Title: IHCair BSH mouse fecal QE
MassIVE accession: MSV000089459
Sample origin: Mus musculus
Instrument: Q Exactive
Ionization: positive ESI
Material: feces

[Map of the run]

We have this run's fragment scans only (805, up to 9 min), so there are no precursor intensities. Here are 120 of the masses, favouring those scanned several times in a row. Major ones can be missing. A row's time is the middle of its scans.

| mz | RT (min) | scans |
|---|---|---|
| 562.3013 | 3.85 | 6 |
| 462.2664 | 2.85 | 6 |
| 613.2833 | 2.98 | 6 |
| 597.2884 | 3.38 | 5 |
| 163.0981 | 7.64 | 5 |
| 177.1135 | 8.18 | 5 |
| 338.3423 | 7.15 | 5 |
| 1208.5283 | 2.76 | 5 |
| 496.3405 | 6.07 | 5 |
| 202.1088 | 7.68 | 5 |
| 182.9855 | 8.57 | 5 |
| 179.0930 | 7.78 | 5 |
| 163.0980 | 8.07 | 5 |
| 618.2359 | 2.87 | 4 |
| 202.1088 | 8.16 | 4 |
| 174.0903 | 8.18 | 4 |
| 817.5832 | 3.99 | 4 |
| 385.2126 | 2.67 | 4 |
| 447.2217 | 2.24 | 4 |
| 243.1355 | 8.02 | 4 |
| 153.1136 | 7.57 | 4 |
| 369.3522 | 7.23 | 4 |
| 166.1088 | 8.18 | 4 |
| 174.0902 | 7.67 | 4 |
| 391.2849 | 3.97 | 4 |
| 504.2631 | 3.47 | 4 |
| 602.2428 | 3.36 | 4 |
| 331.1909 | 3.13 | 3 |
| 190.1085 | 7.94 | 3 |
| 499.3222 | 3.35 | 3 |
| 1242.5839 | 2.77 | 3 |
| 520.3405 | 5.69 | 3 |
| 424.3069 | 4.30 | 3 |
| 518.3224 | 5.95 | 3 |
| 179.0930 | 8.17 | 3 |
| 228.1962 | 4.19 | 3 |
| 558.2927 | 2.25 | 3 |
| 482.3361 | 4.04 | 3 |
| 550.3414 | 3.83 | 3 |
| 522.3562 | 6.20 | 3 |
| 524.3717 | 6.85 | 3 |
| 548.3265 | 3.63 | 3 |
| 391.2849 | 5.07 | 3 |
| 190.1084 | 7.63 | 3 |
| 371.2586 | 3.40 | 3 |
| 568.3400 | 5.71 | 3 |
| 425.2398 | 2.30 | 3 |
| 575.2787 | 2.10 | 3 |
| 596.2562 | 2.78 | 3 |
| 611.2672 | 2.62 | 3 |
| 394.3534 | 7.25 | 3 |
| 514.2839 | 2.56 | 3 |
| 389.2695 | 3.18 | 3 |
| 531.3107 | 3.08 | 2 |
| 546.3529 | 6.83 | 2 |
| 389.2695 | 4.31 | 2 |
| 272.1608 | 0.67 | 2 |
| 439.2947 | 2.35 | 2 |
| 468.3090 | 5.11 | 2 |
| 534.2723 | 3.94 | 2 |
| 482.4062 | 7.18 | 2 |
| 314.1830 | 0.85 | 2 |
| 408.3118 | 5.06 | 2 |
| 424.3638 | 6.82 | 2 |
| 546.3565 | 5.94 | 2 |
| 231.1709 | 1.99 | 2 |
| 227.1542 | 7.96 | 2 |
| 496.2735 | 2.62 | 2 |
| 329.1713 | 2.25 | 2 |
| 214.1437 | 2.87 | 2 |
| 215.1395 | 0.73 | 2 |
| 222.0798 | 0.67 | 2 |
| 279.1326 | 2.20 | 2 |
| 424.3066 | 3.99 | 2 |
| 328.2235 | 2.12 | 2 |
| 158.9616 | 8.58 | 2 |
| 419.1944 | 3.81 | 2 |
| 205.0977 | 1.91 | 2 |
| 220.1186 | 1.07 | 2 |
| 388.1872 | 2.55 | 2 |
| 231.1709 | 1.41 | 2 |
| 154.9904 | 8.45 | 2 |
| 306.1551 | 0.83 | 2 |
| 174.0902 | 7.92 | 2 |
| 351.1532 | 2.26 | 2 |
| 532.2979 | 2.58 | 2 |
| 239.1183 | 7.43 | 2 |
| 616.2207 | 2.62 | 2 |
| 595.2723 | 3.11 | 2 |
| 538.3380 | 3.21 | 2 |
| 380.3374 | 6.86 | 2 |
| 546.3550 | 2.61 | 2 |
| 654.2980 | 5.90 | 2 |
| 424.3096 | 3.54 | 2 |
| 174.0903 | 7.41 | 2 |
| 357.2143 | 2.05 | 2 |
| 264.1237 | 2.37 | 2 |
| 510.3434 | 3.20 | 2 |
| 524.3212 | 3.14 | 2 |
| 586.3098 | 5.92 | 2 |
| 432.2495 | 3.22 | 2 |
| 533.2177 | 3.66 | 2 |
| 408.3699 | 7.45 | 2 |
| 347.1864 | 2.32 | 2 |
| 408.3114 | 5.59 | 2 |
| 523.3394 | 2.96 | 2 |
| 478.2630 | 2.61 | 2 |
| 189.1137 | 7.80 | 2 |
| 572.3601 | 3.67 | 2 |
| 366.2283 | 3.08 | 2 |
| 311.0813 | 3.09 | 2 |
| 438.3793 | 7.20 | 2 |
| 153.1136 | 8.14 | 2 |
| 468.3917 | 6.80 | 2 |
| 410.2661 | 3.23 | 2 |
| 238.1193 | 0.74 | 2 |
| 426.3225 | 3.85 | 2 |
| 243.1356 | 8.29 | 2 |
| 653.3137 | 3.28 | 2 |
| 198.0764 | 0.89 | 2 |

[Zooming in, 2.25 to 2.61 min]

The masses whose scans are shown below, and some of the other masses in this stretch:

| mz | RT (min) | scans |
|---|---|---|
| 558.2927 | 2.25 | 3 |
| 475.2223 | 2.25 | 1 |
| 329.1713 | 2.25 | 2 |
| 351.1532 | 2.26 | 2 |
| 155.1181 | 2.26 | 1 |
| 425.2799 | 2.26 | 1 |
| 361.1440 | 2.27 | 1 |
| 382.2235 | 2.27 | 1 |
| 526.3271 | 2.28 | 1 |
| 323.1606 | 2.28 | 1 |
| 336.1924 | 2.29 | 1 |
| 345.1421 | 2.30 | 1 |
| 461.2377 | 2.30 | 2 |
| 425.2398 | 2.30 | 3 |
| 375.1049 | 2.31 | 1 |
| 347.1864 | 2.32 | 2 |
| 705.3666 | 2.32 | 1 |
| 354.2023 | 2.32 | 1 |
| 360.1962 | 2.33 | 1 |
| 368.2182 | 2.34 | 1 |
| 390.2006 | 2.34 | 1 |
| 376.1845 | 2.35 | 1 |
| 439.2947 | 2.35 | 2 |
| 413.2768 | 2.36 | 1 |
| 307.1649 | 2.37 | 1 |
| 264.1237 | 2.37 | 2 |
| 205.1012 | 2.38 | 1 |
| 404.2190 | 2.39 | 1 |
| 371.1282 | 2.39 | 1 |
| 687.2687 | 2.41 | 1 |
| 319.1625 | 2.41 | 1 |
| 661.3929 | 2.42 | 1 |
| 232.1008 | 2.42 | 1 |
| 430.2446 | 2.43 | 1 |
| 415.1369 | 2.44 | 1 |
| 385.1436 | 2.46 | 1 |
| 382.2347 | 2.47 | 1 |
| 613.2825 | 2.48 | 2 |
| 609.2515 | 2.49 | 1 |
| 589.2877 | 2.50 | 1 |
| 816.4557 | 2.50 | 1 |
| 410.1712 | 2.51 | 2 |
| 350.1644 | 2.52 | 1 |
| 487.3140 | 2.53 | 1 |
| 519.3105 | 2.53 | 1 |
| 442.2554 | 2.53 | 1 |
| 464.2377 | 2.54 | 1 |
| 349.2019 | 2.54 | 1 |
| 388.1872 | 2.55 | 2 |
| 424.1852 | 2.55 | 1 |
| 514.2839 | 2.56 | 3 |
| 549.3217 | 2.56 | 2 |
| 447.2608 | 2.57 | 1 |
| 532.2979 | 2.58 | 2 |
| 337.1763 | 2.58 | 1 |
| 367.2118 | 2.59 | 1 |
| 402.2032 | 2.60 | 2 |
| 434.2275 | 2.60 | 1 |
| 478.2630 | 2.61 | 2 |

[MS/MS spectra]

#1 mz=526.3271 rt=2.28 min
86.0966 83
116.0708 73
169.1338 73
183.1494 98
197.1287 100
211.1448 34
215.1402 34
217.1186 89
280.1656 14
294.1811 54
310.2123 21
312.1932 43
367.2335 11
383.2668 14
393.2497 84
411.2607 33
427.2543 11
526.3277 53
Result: By mass alone: 169.1338 C9H17N2O+, 116.0708 C5H10NO2+, 86.0966 C5H12N+.

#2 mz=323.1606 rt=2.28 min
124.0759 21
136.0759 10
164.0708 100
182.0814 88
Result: Tentative composition C16H23N2O5+. Confidence 0.51.
Annotated peaks: 124.0759 C7H10NO+; 136.0759 C8H10NO+; 164.0708 C9H10NO2+; 182.0814 C9H12NO3+

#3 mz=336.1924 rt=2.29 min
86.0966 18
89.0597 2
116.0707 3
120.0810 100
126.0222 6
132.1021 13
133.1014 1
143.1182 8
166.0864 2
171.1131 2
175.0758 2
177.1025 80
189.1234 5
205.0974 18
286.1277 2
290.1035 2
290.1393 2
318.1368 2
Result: Tentatively Gly-Leu-Phe, CC(C)CC(NC(=O)CN)C(=O)NC(Cc1ccccc1)C(=O)O or a related isomer (C17H25N3O4, [M+H]+). Confidence 0.51.
Annotated peaks: 86.0966 C5H12N+; 120.0810 C8H10N+; 132.1021 C6H14NO2+; 143.1182 C7H15N2O+; 177.1025 C10H13N2O+; 189.1234 C8H17N2O3+; 205.0974 C11H13N2O2+
Ranked candidates for C17H25N3O4 [M+H]+: Gly-Leu-Phe, CC(C)CC(NC(=O)CN)C(=O)NC(Cc1ccccc1)C(=O)O: 29%; Gly-Phe-Leu, CC(C)CC(NC(=O)C(Cc1ccccc1)NC(=O)CN)C(=O)O: 5%; Gly-Phe-Ile, CCC(C)C(NC(=O)C(Cc1ccccc1)NC(=O)CN)C(=O)O: 5%; Gly-Ile-Phe, CCC(C)C(NC(=O)CN)C(=O)NC(Cc1ccccc1)C(=O)O: 5%; not listed: 56%

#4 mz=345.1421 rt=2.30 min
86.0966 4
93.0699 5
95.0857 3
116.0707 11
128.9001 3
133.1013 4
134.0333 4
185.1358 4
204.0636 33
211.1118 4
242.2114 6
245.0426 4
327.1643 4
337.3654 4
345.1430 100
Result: Tentative composition C16H22N2NaO5+. Another ion of the same compound would help confirm this. Confidence 0.66.
Annotated peaks: 86.0966 C5H12N+; 93.0699 C7H9+; 95.0857 C7H11+; 116.0707 C5H10NO2+; 133.1013 C10H13+; 204.0636 C9H11NNaO3+; 211.1118 C15H15O+; 245.0426 C11H10NaO5+; 345.1430 C16H22N2NaO5+ (precursor)

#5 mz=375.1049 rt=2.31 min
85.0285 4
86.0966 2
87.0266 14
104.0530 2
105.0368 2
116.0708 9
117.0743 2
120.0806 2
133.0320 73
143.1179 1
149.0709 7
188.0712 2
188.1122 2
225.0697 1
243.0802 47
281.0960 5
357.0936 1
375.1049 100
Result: Ranked ion formulas (unconfirmed): C15H23N2O5S2+, score 0.78. Top candidate: [M+H]+ of C15H22N2O5S2. Under C15H23N2O5S2+: fragment formulas: 281.0960 C13H17N2O3S+, 243.0802 C10H15N2O3S+, 149.0709 C8H9N2O+, 133.0320 C5H9O2S+, 116.0708 C5H10NO2+, 87.0266 C4H7S+, 85.0285 C4H5O2+.

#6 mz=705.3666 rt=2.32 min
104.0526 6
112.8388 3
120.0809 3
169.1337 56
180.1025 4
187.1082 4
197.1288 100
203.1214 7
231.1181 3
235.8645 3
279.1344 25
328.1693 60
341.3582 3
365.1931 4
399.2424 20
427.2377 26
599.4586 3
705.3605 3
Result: C34H53N6O8S+; most likely C34H52N6O8S as [M+H]+. No structure assigned. Confidence 0.81. Class: Polypeptides.
Annotated peaks: 104.0526 C4H10NS+; 169.1337 C9H17N2O+; 180.1025 C10H14NO2+; 187.1082 C8H15N2O3+; 197.1288 C10H17N2O2+; 203.1214 C9H19N2OS+; 279.1344 C14H19N2O4+; 705.3605 C34H53N6O8S+ (precursor)
Ranked candidates for C34H52N6O8S [M+H]+: CSCCC(NC(=O)C(NC(=O)C1CCCN1)C(C)C)C(=O)NC(C(=O)N1CCCC1C(=O)NC(Cc1ccc(O)cc1)C(=O)O)C(C)C (in silico): 11%; not listed: 89%

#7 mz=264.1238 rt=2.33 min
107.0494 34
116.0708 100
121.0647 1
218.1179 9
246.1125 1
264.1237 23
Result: C14H18NO4+; most likely C14H17NO4 as [M+H]+. No structure assigned. Confidence 1.00. Class: Carboxylic acids and derivatives.
Annotated peaks: 107.0494 C7H7O+; 116.0708 C5H10NO2+; 218.1179 C13H16NO2+ (loss of CH2O2); 264.1237 C14H18NO4+ (precursor)
Ranked candidates for C14H17NO4 [M+H]+: O=C(O)C1CCCN1C(=O)CCc1ccc(O)cc1 (in silico): 21%; not listed: 79%

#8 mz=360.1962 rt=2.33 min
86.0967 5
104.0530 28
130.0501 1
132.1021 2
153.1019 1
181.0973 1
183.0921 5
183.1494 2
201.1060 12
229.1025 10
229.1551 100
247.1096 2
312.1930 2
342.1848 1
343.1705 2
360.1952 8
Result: Tentatively Met-Pro-Ile, CCC(C)C(NC(=O)C1CCCN1C(=O)C(N)CCSC)C(=O)O or a related isomer (C16H29N3O4S, [M+H]+). Confidence 0.52.
Annotated peaks: 86.0967 C5H12N+; 104.0530 C4H10NS+; 183.0921 C12H11N2+; 201.1060 C9H17N2OS+; 229.1551 C11H21N2O3+; 360.1952 C16H30N3O4S+ (precursor)
Ranked candidates for C16H29N3O4S [M+H]+: Met-Pro-Ile, CCC(C)C(NC(=O)C1CCCN1C(=O)C(N)CCSC)C(=O)O: 22%; Met-Pro-Leu, CSCCC(N)C(=O)N1CCCC1C(=O)NC(CC(C)C)C(=O)O: 17%; not listed: 61%

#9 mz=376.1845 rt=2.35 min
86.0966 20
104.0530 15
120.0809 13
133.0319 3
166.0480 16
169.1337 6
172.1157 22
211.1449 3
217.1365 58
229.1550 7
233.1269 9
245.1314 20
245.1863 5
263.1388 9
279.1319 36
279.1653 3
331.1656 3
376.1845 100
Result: Ion formula C17H27N3NaO5+; adduct and structure open. Another ion of the same compound would help confirm this.

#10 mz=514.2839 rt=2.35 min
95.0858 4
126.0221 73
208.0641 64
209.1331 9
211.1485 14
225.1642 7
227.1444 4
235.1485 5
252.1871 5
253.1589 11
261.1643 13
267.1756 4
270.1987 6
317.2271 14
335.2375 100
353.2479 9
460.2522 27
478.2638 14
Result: Ion formula C26H44NO7S+; adduct and structure open. Confidence 1.00. Class: Steroids and steroid derivatives.
Annotated peaks: 126.0221 C2H8NO3S+; 208.0641 C7H14NO4S+; 209.1331 C16H17+; 211.1485 C16H19+; 225.1642 C17H21+; 235.1485 C18H19+; 253.1589 C18H21O+; 261.1643 C20H21+; 317.2271 C24H29+; 335.2375 C24H31O+; 353.2479 C24H33O2+; 460.2522 C26H38NO4S+ (loss of 3 H2O); 478.2638 C26H40NO5S+ (loss of 2 H2O)

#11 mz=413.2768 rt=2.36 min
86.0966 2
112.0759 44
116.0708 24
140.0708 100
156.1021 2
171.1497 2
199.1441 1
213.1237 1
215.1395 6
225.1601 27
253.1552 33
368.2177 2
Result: Tentative composition C20H37N4O5+. This scan alone may not settle the call. Confidence 0.53.
Annotated peaks: 112.0759 C6H10NO+; 116.0708 C5H10NO2+; 140.0708 C7H10NO2+; 215.1395 C10H19N2O3+; 225.1601 C12H21N2O2+; 253.1552 C13H21N2O3+

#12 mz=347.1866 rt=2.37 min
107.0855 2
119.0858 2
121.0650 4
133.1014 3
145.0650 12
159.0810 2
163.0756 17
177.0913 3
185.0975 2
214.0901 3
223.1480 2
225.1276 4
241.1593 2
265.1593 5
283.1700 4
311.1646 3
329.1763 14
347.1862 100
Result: Ion formula C20H27O5+; adduct and structure open. Confidence 0.99.
Annotated peaks: 107.0855 C8H11+; 119.0858 C9H11+; 121.0650 C8H9O+; 133.1014 C10H13+; 145.0650 C10H9O+; 159.0810 C11H11O+; 163.0756 C10H11O2+; 177.0913 C11H13O2+; 223.1480 C17H19+; 225.1276 C16H17O+; 241.1593 C17H21O+; 265.1593 C19H21O+; 283.1700 C19H23O2+ (loss of CH2O2 + H2O); 311.1646 C20H23O3+ (loss of 2 H2O); 329.1763 C20H25O4+ (loss of H2O); 347.1862 C20H27O5+ (precursor)

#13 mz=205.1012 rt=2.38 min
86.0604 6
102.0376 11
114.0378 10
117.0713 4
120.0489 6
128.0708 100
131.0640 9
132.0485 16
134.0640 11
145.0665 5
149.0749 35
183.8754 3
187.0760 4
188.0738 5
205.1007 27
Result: C8H17N2O2S+; most likely C8H16N2O2S as [M+H]+. No structure assigned. Confidence 0.85. Class: Carboxylic acids and derivatives. This scan alone may not settle the call.
Annotated peaks: 86.0604 C4H8NO+; 102.0376 C4H8NS+; 114.0378 C5H8NS+ (loss of C3H9NO2); 120.0489 C4H10NOS+ (loss of C4H7NO); 128.0708 C6H10NO2+ (loss of C2H7NS); 131.0640 C5H11N2S+ (loss of C3H6O2); 132.0485 C5H10NOS+ (loss of C3H7NO); 134.0640 C5H12NOS+ (loss of C3H5NO); 149.0749 C5H13N2OS+ (loss of C3H4O); 188.0738 C8H14NO2S+ (loss of NH3); 205.1007 C8H17N2O2S+ (precursor)

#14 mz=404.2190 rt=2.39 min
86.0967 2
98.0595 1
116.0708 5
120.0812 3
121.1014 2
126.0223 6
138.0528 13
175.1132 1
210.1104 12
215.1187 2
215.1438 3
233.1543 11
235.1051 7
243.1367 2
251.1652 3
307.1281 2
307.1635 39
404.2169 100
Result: By mass alone: 120.0812 C8H10N+, 116.0708 C5H10NO2+.

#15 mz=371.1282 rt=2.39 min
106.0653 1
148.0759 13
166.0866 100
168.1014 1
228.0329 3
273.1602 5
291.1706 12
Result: Ranked ion formulas (unconfirmed): C16H23N2O6S+, score 0.35. Losses from the precursor: SO3 to 291.1706.

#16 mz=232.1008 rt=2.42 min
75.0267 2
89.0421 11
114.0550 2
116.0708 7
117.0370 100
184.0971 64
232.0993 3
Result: [M+H]+ of C10H17NO3S, probably 1-(4-methylsulfanylbutanoyl)pyrrolidine-2-carboxylic acid, CSCCCC(=O)N1CCCC1C(=O)O. Confidence 0.79. Class: Carboxylic acids and derivatives.
Annotated peaks: 89.0421 C4H9S+; 116.0708 C5H10NO2+; 117.0370 C5H9OS+; 184.0971 C9H14NO3+ (loss of CH4S); 232.0993 C10H18NO3S+ (precursor)
Ranked candidates for C10H17NO3S [M+H]+: 1-(4-methylsulfanylbutanoyl)pyrrolidine-2-carboxylic acid, CSCCCC(=O)N1CCCC1C(=O)O: 79%; not listed: 21%

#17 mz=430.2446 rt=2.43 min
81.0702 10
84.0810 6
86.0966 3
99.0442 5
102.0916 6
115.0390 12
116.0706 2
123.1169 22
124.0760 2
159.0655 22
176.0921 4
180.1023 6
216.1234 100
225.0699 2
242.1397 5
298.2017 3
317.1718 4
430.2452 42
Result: [M+H]+ of C21H35NO8, probably COC(=O)CCC(=O)OCCN1C(C)(C)CC(OC(=O)CCC(=O)OC)CC1(C)C. Confidence 0.76. Class: Carboxylic acids and derivatives.
Annotated peaks: 81.0702 C6H9+; 84.0810 C5H10N+ tetrahydropyridinium (piperidine type); 99.0442 C5H7O2+; 102.0916 C5H12NO+; 115.0390 C5H7O3+; 123.1169 C9H15+; 159.0655 C7H11O4+; 176.0921 C7H14NO4+; 180.1023 C10H14NO2+; 216.1234 C10H18NO4+; 242.1397 C12H20NO4+; 430.2452 C21H36NO8+ (precursor)
Ranked candidates for C21H35NO8 [M+H]+: COC(=O)CCC(=O)OCCN1C(C)(C)CC(OC(=O)CCC(=O)OC)CC1(C)C: 76%; not listed: 24%

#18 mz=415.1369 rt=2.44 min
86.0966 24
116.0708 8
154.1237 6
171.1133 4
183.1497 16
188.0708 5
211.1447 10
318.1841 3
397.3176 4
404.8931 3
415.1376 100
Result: Ranked ion formulas (unconfirmed): C18H19N6O6+, score 0.39. By mass alone: 171.1133 C8H15N2O2+, 116.0708 C5H10NO2+, 86.0966 C5H12N+.

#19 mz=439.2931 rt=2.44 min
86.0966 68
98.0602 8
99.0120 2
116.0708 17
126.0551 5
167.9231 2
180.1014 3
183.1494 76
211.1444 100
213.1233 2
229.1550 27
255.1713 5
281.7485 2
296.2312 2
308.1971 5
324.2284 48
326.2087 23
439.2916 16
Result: C22H39N4O5+; most likely C22H38N4O5 as [M+H]+. No structure assigned. Confidence 1.00. Class: Polypeptides.
Annotated peaks: 86.0966 C5H12N+; 98.0602 C5H8NO+; 116.0708 C5H10NO2+; 126.0551 C6H8NO2+; 183.1494 C10H19N2O+; 211.1444 C11H19N2O2+; 229.1550 C11H21N2O3+; 255.1713 C13H23N2O3+; 308.1971 C16H26N3O3+; 324.2284 C17H30N3O3+; 326.2087 C16H28N3O4+; 439.2916 C22H39N4O5+ (precursor)
Ranked candidates for C22H38N4O5 [M+H]+: CC(C)CC(N)C(=O)N1CCCC1C(=O)NC(CC(C)C)C(=O)N1CCCC1C(=O)O (in silico): 7%; CCC(C)C(N)C(=O)N1CCCC1C(=O)NC(CC(C)C)C(=O)N1CCCC1C(=O)O (in silico): 4%; CCC(C)C(NC(=O)C1CCCN1C(=O)C(N)CC(C)C)C(=O)N1CCCC1C(=O)O (in silico): 3%; not listed: 86%

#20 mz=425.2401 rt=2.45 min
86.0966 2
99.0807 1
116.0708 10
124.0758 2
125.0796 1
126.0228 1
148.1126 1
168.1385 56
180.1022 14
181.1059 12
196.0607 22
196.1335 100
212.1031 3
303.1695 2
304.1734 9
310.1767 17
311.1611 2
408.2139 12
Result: Tentative composition C20H33N4O6+. Confidence 0.78.
Annotated peaks: 116.0708 C5H10NO2+; 168.1385 C10H18NO+; 180.1022 C10H14NO2+; 196.0607 C9H10NO4+; 196.1335 C11H18NO2+; 310.1767 C15H24N3O4+; 408.2139 C20H30N3O6+ (loss of NH3)

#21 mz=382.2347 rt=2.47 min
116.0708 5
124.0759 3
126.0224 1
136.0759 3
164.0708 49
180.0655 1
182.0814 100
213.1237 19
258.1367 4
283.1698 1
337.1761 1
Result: Tentative composition C19H32N3O5+. Another ion of the same compound would help confirm this. Confidence 0.64.
Annotated peaks: 116.0708 C5H10NO2+; 164.0708 C9H10NO2+; 182.0814 C9H12NO3+; 213.1237 C10H17N2O3+

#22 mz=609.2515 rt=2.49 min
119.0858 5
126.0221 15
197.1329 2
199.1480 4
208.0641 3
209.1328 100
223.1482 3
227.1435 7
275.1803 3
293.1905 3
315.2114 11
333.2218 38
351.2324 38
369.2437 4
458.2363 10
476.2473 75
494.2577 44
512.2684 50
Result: Tentative composition C26H45N2O10S2+. Confidence 0.76. Class: Steroids and steroid derivatives.
Annotated peaks: 119.0858 C9H11+; 126.0221 C2H8NO3S+; 227.1435 C16H19O+; 512.2684 C26H42NO7S+ (loss of H3NO3S)
Ranked candidates for C26H41NO10S2 [M+NH4]+: CC(CCC(=O)NCCS(=O)(=O)O)C1CCC2C3C(=O)CC4CC(=O)CCC4(C)C3CC(OS(=O)(=O)O)C12C (in silico): 11%; CC(CCC(=O)NCCS(=O)(=O)O)C1CCC2C3C(OS(=O)(=O)O)CC4=CC(=O)CCC4(C)C3CC(O)C12C (in silico): 4%; not listed: 85%

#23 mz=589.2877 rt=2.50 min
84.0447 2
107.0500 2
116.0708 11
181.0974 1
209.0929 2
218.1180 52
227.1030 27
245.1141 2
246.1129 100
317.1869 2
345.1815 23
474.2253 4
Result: Tentative composition C29H41N4O9+. Confidence 0.69.
Annotated peaks: 116.0708 C5H10NO2+; 218.1180 C13H16NO2+; 227.1030 C10H15N2O4+; 246.1129 C14H16NO3+; 345.1815 C19H25N2O4+

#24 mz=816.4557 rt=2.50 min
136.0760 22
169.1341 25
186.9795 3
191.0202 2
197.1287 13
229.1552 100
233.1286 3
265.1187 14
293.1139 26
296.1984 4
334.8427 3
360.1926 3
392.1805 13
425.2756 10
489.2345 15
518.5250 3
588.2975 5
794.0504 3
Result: By mass alone: 169.1341 C9H17N2O+, 136.0760 C8H10NO+.

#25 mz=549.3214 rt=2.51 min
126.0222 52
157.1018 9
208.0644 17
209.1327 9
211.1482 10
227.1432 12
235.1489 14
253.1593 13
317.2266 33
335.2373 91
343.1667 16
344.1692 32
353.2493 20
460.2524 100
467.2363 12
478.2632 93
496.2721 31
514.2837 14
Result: C26H49N2O8S+; most likely C26H45NO8S as [M+NH4]+. No structure assigned. Confidence 0.79. Class: Steroids and steroid derivatives. This scan alone may not settle the call.
Annotated peaks: 126.0222 C2H8NO3S+; 157.1018 C12H13+; 208.0644 C7H14NO4S+; 211.1482 C16H19+; 227.1432 C16H19O+; 235.1489 C18H19+; 317.2266 C16H33N2O2S+; 353.2493 C24H33O2+; 460.2524 C26H38NO4S+; 478.2632 C26H40NO5S+; 496.2721 C26H42NO6S+ (loss of 2 H2O + NH3); 514.2837 C26H44NO7S+ (loss of H2O + NH3)

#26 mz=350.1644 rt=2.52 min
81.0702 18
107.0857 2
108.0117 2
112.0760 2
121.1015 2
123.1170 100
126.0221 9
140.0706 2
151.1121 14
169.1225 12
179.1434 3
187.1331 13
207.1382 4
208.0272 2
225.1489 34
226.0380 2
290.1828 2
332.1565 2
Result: Ranked ion formulas (unconfirmed): C15H28NO6S+, score 0.68. Top candidate: [M+H]+ of C15H27NO6S. Under C15H28NO6S+: fragment formulas: 225.1489 C13H21O3+, 187.1331 C10H19O3+, 169.1225 C10H17O2+, 151.1121 C10H15O+, 126.0221 C2H8NO3S+, 123.1170 C9H15+, 81.0702 C6H9+.

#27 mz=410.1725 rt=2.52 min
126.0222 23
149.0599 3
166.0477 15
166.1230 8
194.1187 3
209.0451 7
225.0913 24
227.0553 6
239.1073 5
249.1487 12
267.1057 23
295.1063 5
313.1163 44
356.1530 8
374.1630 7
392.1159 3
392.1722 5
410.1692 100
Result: By mass alone: 166.1230 C10H16NO+.

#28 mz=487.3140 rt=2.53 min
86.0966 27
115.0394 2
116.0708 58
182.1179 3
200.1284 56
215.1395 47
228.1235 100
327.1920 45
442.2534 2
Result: By mass alone: 116.0708 C5H10NO2+, 86.0966 C5H12N+.

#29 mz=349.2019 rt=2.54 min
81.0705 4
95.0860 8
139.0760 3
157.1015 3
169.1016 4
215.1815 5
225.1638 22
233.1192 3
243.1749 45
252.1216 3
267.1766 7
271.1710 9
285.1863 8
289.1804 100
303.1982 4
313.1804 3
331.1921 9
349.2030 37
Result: Ion formula C20H29O5+; adduct and structure open. Confidence 1.00.
Annotated peaks: 95.0860 C7H11+; 169.1016 C13H13+; 225.1638 C17H21+; 243.1749 C17H23O+; 285.1863 C19H25O2+ (loss of CH2O2 + H2O); 289.1804 C18H25O3+ (loss of C2H4O2); 331.1921 C20H27O4+ (loss of H2O); 349.2030 C20H29O5+ (precursor)

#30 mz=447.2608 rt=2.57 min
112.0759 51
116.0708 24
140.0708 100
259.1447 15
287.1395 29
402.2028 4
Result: Tentative composition C23H35N4O5+. May be an in-source fragment. Confidence 0.74.
Annotated peaks: 112.0759 C6H10NO+; 116.0708 C5H10NO2+; 140.0708 C7H10NO2+; 259.1447 C15H19N2O2+; 287.1395 C16H19N2O3+; 402.2028 C21H28N3O5+ (loss of C2H7N)

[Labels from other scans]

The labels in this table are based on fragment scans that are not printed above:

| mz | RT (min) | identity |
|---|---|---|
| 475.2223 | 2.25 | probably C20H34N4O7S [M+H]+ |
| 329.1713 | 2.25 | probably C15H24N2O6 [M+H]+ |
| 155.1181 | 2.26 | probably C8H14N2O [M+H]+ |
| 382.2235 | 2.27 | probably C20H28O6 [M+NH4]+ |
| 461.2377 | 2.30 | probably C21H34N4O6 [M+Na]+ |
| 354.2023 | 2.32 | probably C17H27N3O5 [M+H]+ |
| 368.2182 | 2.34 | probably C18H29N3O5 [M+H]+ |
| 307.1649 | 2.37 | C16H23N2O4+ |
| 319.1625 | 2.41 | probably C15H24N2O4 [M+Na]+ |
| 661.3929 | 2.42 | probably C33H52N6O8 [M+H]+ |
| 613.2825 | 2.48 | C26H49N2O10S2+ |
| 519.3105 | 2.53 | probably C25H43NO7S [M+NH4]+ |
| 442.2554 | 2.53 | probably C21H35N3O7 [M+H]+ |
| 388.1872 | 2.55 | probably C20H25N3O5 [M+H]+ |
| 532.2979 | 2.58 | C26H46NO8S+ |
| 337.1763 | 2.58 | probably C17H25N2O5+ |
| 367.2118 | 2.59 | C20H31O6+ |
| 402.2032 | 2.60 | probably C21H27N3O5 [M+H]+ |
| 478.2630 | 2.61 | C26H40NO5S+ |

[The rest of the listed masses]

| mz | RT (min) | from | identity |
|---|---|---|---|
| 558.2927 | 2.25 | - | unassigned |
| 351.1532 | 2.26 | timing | probably [M+Na]+ of the molecule that gives 329.1713 (C15H24N2O6) |
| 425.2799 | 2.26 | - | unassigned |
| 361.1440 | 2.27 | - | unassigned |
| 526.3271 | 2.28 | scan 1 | unassigned |
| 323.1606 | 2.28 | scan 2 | tentatively C16H23N2O5+ |
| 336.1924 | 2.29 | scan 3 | tentatively Gly-Leu-Phe or an isomer, C17H25N3O4 [M+H]+ |
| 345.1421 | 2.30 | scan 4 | tentatively C16H22N2NaO5+ |
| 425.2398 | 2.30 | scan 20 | tentatively C20H33N4O6+ |
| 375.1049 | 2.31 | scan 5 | unassigned |
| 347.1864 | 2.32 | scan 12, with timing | probably [M+H-H2O]+ of the molecule that gives 382.2235 (C20H28O6) |
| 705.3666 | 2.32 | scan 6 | probably C34H52N6O8S [M+H]+ |
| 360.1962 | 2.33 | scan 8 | tentatively Met-Pro-Ile or an isomer, C16H29N3O4S [M+H]+ |
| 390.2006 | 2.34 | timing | probably [M+Na]+ of the molecule that gives 368.2182 (C18H29N3O5) |
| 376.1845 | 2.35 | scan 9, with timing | probably [M+Na]+ of the molecule that gives 354.2023 (C17H27N3O5) |
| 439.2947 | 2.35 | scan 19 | probably C22H38N4O5 [M+H]+ |
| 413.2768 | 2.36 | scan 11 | tentatively C20H37N4O5+ |
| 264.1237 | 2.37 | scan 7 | probably C14H17NO4 [M+H]+ |
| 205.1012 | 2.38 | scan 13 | probably C8H16N2O2S [M+H]+ |
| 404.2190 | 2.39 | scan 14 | unassigned |
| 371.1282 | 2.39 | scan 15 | unassigned |
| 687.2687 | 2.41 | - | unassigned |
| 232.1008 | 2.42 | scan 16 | likely 1-(4-methylsulfanylbutanoyl)pyrrolidine-2-carboxylic acid, C10H17NO3S [M+H]+ |
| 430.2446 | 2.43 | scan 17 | likely COC(=O)CCC(=O)OCCN1C(C)(C)CC(OC(=O)CCC(=O)OC)CC1(C)C, C21H35NO8 [M+H]+, usually a lab contaminant |
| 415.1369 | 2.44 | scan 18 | unassigned |
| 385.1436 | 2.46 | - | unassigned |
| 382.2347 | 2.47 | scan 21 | tentatively C19H32N3O5+ |
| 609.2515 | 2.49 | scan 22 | tentatively C26H45N2O10S2+ |
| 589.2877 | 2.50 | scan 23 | tentatively C29H41N4O9+ |
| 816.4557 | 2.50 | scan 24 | unassigned |
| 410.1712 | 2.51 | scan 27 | unassigned |
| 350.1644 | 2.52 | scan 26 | unassigned |
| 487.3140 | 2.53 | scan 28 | unassigned |
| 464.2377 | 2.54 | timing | probably [M+Na]+ of the molecule that gives 442.2554 (C21H35N3O7) |
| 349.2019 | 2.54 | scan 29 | C20H29O5+ |
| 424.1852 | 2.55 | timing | probably [M+Na]+ of the molecule that gives 402.2032 (C21H27N3O5) |
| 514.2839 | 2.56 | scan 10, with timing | probably [M+H-H2O]+ of the molecule that gives 549.3217 (C26H45NO8S) |
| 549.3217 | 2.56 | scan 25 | probably C26H45NO8S [M+NH4]+ |
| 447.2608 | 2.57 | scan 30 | tentatively C23H35N4O5+ |
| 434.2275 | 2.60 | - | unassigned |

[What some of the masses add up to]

- At 2.25 min, 2 masses probably come from one molecule, C15H24N2O6: 329.1713 [M+H]+ and 351.1532 [M+Na]+.
- At 2.27 min, 2 masses probably come from one molecule, C20H28O6: 382.2235 [M+NH4]+ and 347.1864 [M+H-H2O]+.
- At 2.32 min, 2 masses probably come from one molecule, C17H27N3O5: 354.2023 [M+H]+ and 376.1845 [M+Na]+.
- At 2.34 min, 2 masses probably come from one molecule, C18H29N3O5: 368.2182 [M+H]+ and 390.2006 [M+Na]+.
- At 2.53 min, 2 masses probably come from one molecule, C21H35N3O7: 442.2554 [M+H]+ and 464.2377 [M+Na]+.
- At 2.56 min, 2 masses probably come from one molecule, C26H45NO8S: 549.3217 [M+NH4]+ and 514.2839 [M+H-H2O]+.
- At 2.60 min, 2 masses probably come from one molecule, C21H27N3O5: 402.2032 [M+H]+ and 424.1852 [M+Na]+.